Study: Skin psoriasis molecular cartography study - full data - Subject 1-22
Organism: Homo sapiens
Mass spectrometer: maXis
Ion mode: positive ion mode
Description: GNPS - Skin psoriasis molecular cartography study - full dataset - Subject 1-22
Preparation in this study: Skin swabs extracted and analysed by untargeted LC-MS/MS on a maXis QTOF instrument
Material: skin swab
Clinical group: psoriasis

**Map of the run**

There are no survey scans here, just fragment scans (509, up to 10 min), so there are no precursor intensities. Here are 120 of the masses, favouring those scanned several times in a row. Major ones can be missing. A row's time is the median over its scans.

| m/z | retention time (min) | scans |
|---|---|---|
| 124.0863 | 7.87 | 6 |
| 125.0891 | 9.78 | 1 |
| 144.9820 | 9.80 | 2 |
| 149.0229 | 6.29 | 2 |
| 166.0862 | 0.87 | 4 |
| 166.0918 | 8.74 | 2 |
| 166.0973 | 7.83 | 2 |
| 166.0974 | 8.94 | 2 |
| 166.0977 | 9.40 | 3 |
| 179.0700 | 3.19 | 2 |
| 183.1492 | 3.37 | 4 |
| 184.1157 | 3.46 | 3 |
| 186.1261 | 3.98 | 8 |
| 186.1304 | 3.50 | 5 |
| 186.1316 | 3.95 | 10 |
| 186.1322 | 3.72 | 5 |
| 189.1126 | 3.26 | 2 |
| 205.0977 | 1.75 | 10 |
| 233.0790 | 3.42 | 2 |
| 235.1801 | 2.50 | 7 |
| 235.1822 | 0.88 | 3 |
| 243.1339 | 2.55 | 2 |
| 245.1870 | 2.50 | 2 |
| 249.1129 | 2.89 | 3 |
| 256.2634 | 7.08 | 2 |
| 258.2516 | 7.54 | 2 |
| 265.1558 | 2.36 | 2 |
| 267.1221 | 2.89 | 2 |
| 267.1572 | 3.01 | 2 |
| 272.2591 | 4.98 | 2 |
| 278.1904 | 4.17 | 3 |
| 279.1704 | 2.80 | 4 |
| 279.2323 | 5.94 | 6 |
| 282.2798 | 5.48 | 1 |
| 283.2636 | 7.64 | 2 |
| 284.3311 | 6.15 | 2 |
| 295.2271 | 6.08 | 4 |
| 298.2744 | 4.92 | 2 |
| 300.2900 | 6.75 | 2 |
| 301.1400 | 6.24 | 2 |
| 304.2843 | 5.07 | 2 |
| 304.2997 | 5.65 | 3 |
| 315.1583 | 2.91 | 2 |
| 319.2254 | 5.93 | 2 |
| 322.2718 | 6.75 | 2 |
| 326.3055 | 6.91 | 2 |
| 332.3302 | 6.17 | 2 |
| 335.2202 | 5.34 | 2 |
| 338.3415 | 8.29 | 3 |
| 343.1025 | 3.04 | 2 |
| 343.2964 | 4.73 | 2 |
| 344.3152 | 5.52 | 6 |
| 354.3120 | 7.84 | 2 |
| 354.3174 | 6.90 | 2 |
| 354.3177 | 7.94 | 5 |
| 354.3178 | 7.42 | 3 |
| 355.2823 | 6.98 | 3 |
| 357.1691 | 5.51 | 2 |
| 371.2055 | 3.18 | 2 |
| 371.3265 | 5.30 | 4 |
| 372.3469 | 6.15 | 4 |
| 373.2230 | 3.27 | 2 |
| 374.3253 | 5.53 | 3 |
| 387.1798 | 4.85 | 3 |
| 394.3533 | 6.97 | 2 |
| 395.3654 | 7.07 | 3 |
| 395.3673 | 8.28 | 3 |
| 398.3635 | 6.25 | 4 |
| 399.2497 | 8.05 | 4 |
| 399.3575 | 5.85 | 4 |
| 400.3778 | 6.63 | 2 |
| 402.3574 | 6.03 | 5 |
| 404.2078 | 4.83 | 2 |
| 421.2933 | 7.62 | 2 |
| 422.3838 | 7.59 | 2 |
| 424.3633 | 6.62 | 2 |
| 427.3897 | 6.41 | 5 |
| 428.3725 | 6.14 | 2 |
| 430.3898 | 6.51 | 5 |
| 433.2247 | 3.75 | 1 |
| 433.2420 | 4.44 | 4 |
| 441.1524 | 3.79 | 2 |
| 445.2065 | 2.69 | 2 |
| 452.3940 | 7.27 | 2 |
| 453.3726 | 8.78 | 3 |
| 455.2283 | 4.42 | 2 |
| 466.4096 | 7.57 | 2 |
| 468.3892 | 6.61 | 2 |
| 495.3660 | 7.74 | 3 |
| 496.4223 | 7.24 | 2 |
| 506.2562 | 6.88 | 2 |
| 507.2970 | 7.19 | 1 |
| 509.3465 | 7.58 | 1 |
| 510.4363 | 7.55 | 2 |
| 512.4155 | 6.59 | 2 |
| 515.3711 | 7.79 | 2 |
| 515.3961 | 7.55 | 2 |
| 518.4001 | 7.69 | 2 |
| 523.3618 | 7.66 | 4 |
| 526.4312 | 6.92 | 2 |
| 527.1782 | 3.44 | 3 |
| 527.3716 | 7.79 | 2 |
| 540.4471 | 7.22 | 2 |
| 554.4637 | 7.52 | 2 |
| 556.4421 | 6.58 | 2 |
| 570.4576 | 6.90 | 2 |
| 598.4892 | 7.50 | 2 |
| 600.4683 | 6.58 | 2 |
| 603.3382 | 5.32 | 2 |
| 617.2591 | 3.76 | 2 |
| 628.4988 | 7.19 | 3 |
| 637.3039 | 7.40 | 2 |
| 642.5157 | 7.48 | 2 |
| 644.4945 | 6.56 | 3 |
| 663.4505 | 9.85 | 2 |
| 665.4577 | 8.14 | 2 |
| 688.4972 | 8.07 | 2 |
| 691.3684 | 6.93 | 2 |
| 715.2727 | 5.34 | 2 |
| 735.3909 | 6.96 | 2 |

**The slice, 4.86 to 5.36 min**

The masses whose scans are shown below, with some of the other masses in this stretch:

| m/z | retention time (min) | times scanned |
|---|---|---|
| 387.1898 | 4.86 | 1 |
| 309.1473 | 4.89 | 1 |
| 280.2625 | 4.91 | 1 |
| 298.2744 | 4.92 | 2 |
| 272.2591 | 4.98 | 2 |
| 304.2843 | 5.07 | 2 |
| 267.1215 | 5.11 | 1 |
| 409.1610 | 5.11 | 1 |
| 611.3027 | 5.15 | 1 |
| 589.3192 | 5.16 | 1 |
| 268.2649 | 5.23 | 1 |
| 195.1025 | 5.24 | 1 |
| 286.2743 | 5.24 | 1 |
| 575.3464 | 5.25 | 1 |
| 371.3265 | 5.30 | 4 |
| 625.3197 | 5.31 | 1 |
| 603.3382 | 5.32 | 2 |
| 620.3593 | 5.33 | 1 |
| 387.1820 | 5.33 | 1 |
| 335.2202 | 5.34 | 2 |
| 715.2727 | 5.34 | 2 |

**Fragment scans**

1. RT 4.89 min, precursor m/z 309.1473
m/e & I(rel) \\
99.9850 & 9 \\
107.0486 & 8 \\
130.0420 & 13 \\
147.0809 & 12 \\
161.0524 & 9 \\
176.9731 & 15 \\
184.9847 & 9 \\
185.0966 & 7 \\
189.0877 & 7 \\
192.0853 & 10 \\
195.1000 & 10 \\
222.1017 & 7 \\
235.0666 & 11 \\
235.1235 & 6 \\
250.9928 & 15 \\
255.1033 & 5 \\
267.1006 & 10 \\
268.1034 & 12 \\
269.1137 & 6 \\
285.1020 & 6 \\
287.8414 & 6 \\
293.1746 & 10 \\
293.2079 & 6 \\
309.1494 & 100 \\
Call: The ion is C20H21O3+. This scan alone may not settle the call.

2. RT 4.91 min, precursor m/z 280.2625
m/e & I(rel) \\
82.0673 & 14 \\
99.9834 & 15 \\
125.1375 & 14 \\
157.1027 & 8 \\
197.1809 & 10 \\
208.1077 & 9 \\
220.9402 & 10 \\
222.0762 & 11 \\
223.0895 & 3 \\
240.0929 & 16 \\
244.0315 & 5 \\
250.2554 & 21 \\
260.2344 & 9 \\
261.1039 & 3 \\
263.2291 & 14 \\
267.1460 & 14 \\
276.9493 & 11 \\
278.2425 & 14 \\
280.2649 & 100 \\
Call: The ion is C18H34NO+. This scan alone may not settle the call. Some main peaks are unassigned, so the spectrum may be mixed.

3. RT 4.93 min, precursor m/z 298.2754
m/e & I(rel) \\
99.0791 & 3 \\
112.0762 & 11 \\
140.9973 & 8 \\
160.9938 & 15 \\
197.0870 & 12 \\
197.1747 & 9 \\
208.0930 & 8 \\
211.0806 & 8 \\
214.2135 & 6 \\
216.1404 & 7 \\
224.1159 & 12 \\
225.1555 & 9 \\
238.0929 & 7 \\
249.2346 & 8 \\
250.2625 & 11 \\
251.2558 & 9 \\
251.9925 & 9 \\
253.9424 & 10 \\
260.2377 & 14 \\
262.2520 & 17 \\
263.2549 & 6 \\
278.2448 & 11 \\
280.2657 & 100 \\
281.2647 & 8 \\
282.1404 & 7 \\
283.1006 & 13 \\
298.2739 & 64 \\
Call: Tentative composition C18H36NO2+.

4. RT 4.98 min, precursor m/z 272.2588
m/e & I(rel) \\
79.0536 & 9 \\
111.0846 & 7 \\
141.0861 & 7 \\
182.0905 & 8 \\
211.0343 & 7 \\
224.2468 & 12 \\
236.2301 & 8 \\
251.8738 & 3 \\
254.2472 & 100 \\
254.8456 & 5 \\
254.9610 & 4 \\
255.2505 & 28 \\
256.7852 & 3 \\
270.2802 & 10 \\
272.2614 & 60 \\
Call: Mass differences fit H2O to 254.2472. Candidate ion formulas, none certain: C16H34NO2+, score 0.59. The first would be C16H33NO2 as [M+H]+. Under C16H34NO2+: fragments: 254.2472 C16H32NO+, 79.0536 C6H7+.

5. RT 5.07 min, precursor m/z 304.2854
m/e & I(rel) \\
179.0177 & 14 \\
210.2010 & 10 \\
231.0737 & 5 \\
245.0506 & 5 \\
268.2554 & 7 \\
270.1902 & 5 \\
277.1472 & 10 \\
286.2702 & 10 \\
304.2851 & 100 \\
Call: Tentative composition C17H38NO3+. This scan alone may not settle the call.

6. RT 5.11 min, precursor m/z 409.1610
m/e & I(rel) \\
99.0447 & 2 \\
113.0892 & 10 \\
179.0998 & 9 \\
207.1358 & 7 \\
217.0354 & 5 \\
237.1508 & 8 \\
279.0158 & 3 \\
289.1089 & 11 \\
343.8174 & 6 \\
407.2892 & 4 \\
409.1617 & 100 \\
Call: Tentative composition C22H26NaO6+. This scan alone may not settle the call.

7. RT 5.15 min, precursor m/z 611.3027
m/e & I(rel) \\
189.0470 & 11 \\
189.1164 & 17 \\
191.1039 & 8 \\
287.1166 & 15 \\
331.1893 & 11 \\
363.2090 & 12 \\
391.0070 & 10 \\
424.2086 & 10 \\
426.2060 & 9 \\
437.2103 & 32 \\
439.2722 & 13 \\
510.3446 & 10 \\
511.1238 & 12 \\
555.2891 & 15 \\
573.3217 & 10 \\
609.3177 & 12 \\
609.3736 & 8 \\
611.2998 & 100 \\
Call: Tentative composition C29H48NaO12+. This scan alone may not settle the call.

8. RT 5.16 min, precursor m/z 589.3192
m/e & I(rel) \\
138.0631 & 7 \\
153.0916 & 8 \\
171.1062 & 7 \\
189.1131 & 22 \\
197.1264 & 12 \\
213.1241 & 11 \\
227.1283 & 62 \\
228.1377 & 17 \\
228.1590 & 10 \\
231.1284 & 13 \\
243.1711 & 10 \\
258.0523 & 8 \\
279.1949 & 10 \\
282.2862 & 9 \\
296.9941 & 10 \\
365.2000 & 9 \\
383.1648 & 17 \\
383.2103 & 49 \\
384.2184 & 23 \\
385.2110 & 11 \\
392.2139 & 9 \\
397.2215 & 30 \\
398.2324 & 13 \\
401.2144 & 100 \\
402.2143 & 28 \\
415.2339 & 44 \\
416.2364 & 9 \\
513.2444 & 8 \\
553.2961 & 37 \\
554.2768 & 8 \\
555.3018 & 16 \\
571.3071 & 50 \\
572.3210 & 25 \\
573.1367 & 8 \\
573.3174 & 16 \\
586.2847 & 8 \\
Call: Tentative composition C29H49O12+.
Peak assignments:
  153.0916: C9H13O2+
  189.1131: C9H17O4+
  227.1283: C12H19O4+
  279.1949: C17H27O3+
  397.2215: C21H33O7+
  398.2324: C21H34O7+•
  401.2144: C20H33O8+
  415.2339: C21H35O8+
  553.2961: C29H45O10+ (loss of 2 H2O)
  571.3071: C29H47O11+ (loss of H2O)
  572.3210: C29H48O11+•

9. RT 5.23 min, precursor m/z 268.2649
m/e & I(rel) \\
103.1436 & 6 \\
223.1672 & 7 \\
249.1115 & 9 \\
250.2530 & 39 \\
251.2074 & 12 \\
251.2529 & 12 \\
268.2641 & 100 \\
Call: The ion is C17H34NO+. This scan alone may not settle the call.

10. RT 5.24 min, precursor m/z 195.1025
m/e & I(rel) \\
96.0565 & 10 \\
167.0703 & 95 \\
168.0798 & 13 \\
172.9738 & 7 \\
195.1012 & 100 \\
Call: Likely formula C11H14O3 ([M+H]+, ion C11H15O3+). This scan alone may not settle the call. Estimated probability 0.72.
Chance of each structure for C11H14O3 [M+H]+:
  Butyl paraben, CCCCOC(=O)c1ccc(O)cc1 (0.39)
  something else (0.61)
Peak assignments:
  167.0703: C9H11O3+ (loss of C2H4)
  195.1012: C11H15O3+ precursor

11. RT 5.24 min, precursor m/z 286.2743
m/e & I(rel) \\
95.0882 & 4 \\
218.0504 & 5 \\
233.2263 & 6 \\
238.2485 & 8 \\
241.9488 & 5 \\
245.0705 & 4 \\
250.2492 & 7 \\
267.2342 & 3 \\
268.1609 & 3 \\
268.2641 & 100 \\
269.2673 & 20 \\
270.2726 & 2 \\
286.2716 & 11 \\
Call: Likely formula C17H35NO2 ([M+H]+, ion C17H36NO2+). This scan alone may not settle the call. Estimated probability 0.77.
Peak assignments:
  233.2263: C17H29+ (loss of 2 H2O + NH3)
  268.2641: C17H34NO+ (loss of H2O)
  286.2716: C17H36NO2+ precursor

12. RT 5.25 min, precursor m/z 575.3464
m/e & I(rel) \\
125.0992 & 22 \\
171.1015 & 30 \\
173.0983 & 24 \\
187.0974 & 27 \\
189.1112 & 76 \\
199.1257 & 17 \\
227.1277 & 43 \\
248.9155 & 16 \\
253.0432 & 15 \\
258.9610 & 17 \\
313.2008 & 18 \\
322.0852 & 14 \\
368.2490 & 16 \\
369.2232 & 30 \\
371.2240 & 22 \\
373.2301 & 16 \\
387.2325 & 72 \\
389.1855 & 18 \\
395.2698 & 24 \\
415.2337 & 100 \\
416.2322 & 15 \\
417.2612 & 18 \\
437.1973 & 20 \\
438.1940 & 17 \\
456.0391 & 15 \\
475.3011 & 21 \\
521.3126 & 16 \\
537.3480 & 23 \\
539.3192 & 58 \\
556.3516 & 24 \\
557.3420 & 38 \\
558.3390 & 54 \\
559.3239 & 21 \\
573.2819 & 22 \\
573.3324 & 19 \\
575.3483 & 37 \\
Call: Tentative composition C29H51O11+. This scan alone may not settle the call.

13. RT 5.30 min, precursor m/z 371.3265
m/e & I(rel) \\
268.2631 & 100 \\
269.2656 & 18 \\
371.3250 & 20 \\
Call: Tentative composition C21H43N2O3+. Estimated probability 0.87.
Peak assignments:
  268.2631: C17H34NO+
  371.3250: C21H43N2O3+ precursor

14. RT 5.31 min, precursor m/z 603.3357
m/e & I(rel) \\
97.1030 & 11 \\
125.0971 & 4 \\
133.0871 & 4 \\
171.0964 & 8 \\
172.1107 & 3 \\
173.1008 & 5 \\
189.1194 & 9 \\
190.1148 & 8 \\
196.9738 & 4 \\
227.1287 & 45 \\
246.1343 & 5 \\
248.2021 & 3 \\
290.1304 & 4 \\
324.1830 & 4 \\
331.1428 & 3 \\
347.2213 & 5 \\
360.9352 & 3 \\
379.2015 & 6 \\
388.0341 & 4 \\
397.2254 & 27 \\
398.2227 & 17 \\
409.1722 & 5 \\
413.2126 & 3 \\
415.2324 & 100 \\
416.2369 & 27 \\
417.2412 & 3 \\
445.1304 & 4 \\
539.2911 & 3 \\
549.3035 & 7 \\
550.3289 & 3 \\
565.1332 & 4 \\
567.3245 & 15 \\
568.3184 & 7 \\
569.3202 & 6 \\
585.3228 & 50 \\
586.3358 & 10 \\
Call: Tentative composition C30H51O12+.
Peak assignments:
  227.1287: C12H19O4+
  347.2213: C21H31O4+
  409.1722: C17H29O11+
  415.2324: C21H35O8+
  549.3035: C30H45O9+ (loss of 3 H2O)
  585.3228: C30H49O11+ (loss of H2O)
  586.3358: C30H50O11+•

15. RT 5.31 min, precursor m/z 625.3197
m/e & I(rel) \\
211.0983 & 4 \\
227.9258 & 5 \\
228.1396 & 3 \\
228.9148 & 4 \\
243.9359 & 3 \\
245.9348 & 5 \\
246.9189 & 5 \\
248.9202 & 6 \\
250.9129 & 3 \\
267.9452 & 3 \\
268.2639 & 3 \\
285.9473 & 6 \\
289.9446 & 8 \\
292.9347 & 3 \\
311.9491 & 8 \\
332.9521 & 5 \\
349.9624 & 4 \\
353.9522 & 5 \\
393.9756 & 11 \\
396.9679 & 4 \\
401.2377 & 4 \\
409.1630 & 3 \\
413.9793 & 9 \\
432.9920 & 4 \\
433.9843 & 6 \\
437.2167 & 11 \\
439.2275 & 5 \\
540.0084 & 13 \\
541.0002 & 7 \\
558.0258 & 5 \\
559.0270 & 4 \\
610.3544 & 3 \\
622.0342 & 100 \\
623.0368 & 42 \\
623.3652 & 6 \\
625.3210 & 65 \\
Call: Tentative composition C30H50NaO12+. This scan alone may not settle the call. Some main peaks are unassigned, so the spectrum may be mixed.

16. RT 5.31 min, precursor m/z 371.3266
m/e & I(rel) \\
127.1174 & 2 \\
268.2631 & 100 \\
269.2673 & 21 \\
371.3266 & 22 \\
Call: Tentative composition C21H43N2O3+. This scan alone may not settle the call. Estimated probability 0.87.
Peak assignments:
  268.2631: C17H34NO+
  371.3266: C21H43N2O3+ precursor

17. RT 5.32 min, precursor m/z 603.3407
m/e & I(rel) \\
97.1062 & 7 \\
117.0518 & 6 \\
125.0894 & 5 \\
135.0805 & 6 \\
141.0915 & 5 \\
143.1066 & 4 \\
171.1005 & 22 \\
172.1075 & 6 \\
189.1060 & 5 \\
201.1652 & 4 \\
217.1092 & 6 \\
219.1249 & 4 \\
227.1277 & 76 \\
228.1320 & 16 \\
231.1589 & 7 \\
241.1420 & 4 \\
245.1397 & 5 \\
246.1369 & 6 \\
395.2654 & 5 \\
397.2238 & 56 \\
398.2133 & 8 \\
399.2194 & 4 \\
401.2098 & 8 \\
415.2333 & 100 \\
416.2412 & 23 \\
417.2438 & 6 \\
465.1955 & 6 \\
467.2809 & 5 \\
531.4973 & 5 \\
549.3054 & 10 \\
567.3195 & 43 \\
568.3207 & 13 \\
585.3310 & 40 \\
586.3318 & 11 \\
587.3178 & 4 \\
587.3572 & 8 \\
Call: Tentative composition C30H51O12+.
Peak assignments:
  135.0805: C9H11O+
  141.0915: C8H13O2+
  143.1066: C8H15O2+
  171.1005: C9H15O3+
  227.1277: C12H19O4+
  231.1589: C12H23O4+
  241.1420: C13H21O4+
  245.1397: C12H21O5+
  395.2654: C19H39O8+
  397.2238: C21H33O7+
  399.2194: C17H35O10+
  415.2333: C21H35O8+
  416.2412: C21H36O8+•
  465.1955: C20H33O12+
  467.2809: C29H39O5+
  549.3054: C30H45O9+ (loss of 3 H2O)
  567.3195: C30H47O10+ (loss of 2 H2O)
  585.3310: C30H49O11+ (loss of H2O)

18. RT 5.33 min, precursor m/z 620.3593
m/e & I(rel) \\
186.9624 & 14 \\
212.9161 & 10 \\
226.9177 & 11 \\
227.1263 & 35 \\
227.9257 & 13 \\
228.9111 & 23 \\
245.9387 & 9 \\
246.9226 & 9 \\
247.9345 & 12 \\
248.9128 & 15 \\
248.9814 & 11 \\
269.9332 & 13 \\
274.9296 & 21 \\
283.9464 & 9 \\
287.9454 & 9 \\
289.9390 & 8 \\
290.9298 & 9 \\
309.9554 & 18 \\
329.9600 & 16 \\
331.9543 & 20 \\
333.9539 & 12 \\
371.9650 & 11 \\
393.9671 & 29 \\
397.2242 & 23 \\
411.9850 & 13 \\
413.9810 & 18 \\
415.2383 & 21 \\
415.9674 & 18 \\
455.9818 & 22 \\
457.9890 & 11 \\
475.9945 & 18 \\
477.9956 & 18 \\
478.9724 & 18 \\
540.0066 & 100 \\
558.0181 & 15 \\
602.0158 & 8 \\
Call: Tentative composition C30H54NO12+. This scan alone may not settle the call. Some main peaks are unassigned, so the spectrum may be mixed.

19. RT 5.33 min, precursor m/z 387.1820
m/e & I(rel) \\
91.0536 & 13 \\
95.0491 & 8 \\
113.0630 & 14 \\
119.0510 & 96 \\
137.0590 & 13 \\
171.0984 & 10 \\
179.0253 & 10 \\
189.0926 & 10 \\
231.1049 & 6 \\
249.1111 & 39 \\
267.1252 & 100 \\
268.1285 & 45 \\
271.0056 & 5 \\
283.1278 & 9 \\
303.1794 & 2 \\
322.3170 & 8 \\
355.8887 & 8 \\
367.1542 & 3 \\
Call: Tentative composition C22H27O6+. This scan alone may not settle the call.

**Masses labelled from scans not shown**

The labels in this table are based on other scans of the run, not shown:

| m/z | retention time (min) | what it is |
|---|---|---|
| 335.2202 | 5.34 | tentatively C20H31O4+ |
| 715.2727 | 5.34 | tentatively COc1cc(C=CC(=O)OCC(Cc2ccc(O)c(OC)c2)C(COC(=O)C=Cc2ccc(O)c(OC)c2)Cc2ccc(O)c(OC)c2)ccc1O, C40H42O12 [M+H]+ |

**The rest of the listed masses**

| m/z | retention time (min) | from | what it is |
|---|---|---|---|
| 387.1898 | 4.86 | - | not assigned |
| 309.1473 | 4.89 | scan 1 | probably C20H21O3+ |
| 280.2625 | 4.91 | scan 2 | probably C18H34NO+ (the spectrum may be mixed) |
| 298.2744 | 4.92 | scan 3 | tentatively C18H36NO2+ |
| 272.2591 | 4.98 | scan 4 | not assigned |
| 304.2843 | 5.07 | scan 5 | tentatively C17H38NO3+ |
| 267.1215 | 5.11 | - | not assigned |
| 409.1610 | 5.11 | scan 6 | tentatively C22H26NaO6+ |
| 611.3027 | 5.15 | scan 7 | tentatively C29H48NaO12+ |
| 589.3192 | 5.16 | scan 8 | tentatively C29H49O12+ |
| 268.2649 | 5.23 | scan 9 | probably C17H34NO+ |
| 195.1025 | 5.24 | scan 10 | probably C11H14O3 [M+H]+ |
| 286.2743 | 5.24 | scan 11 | probably C17H35NO2 [M+H]+ |
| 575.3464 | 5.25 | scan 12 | tentatively C29H51O11+ |
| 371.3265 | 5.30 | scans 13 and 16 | tentatively C21H43N2O3+ |
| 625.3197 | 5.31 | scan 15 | tentatively C30H50NaO12+ (the spectrum may be mixed) |
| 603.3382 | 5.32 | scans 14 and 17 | tentatively C30H51O12+ |
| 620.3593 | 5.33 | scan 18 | tentatively C30H54NO12+ (the spectrum may be mixed) |
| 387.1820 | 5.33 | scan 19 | tentatively C22H27O6+ |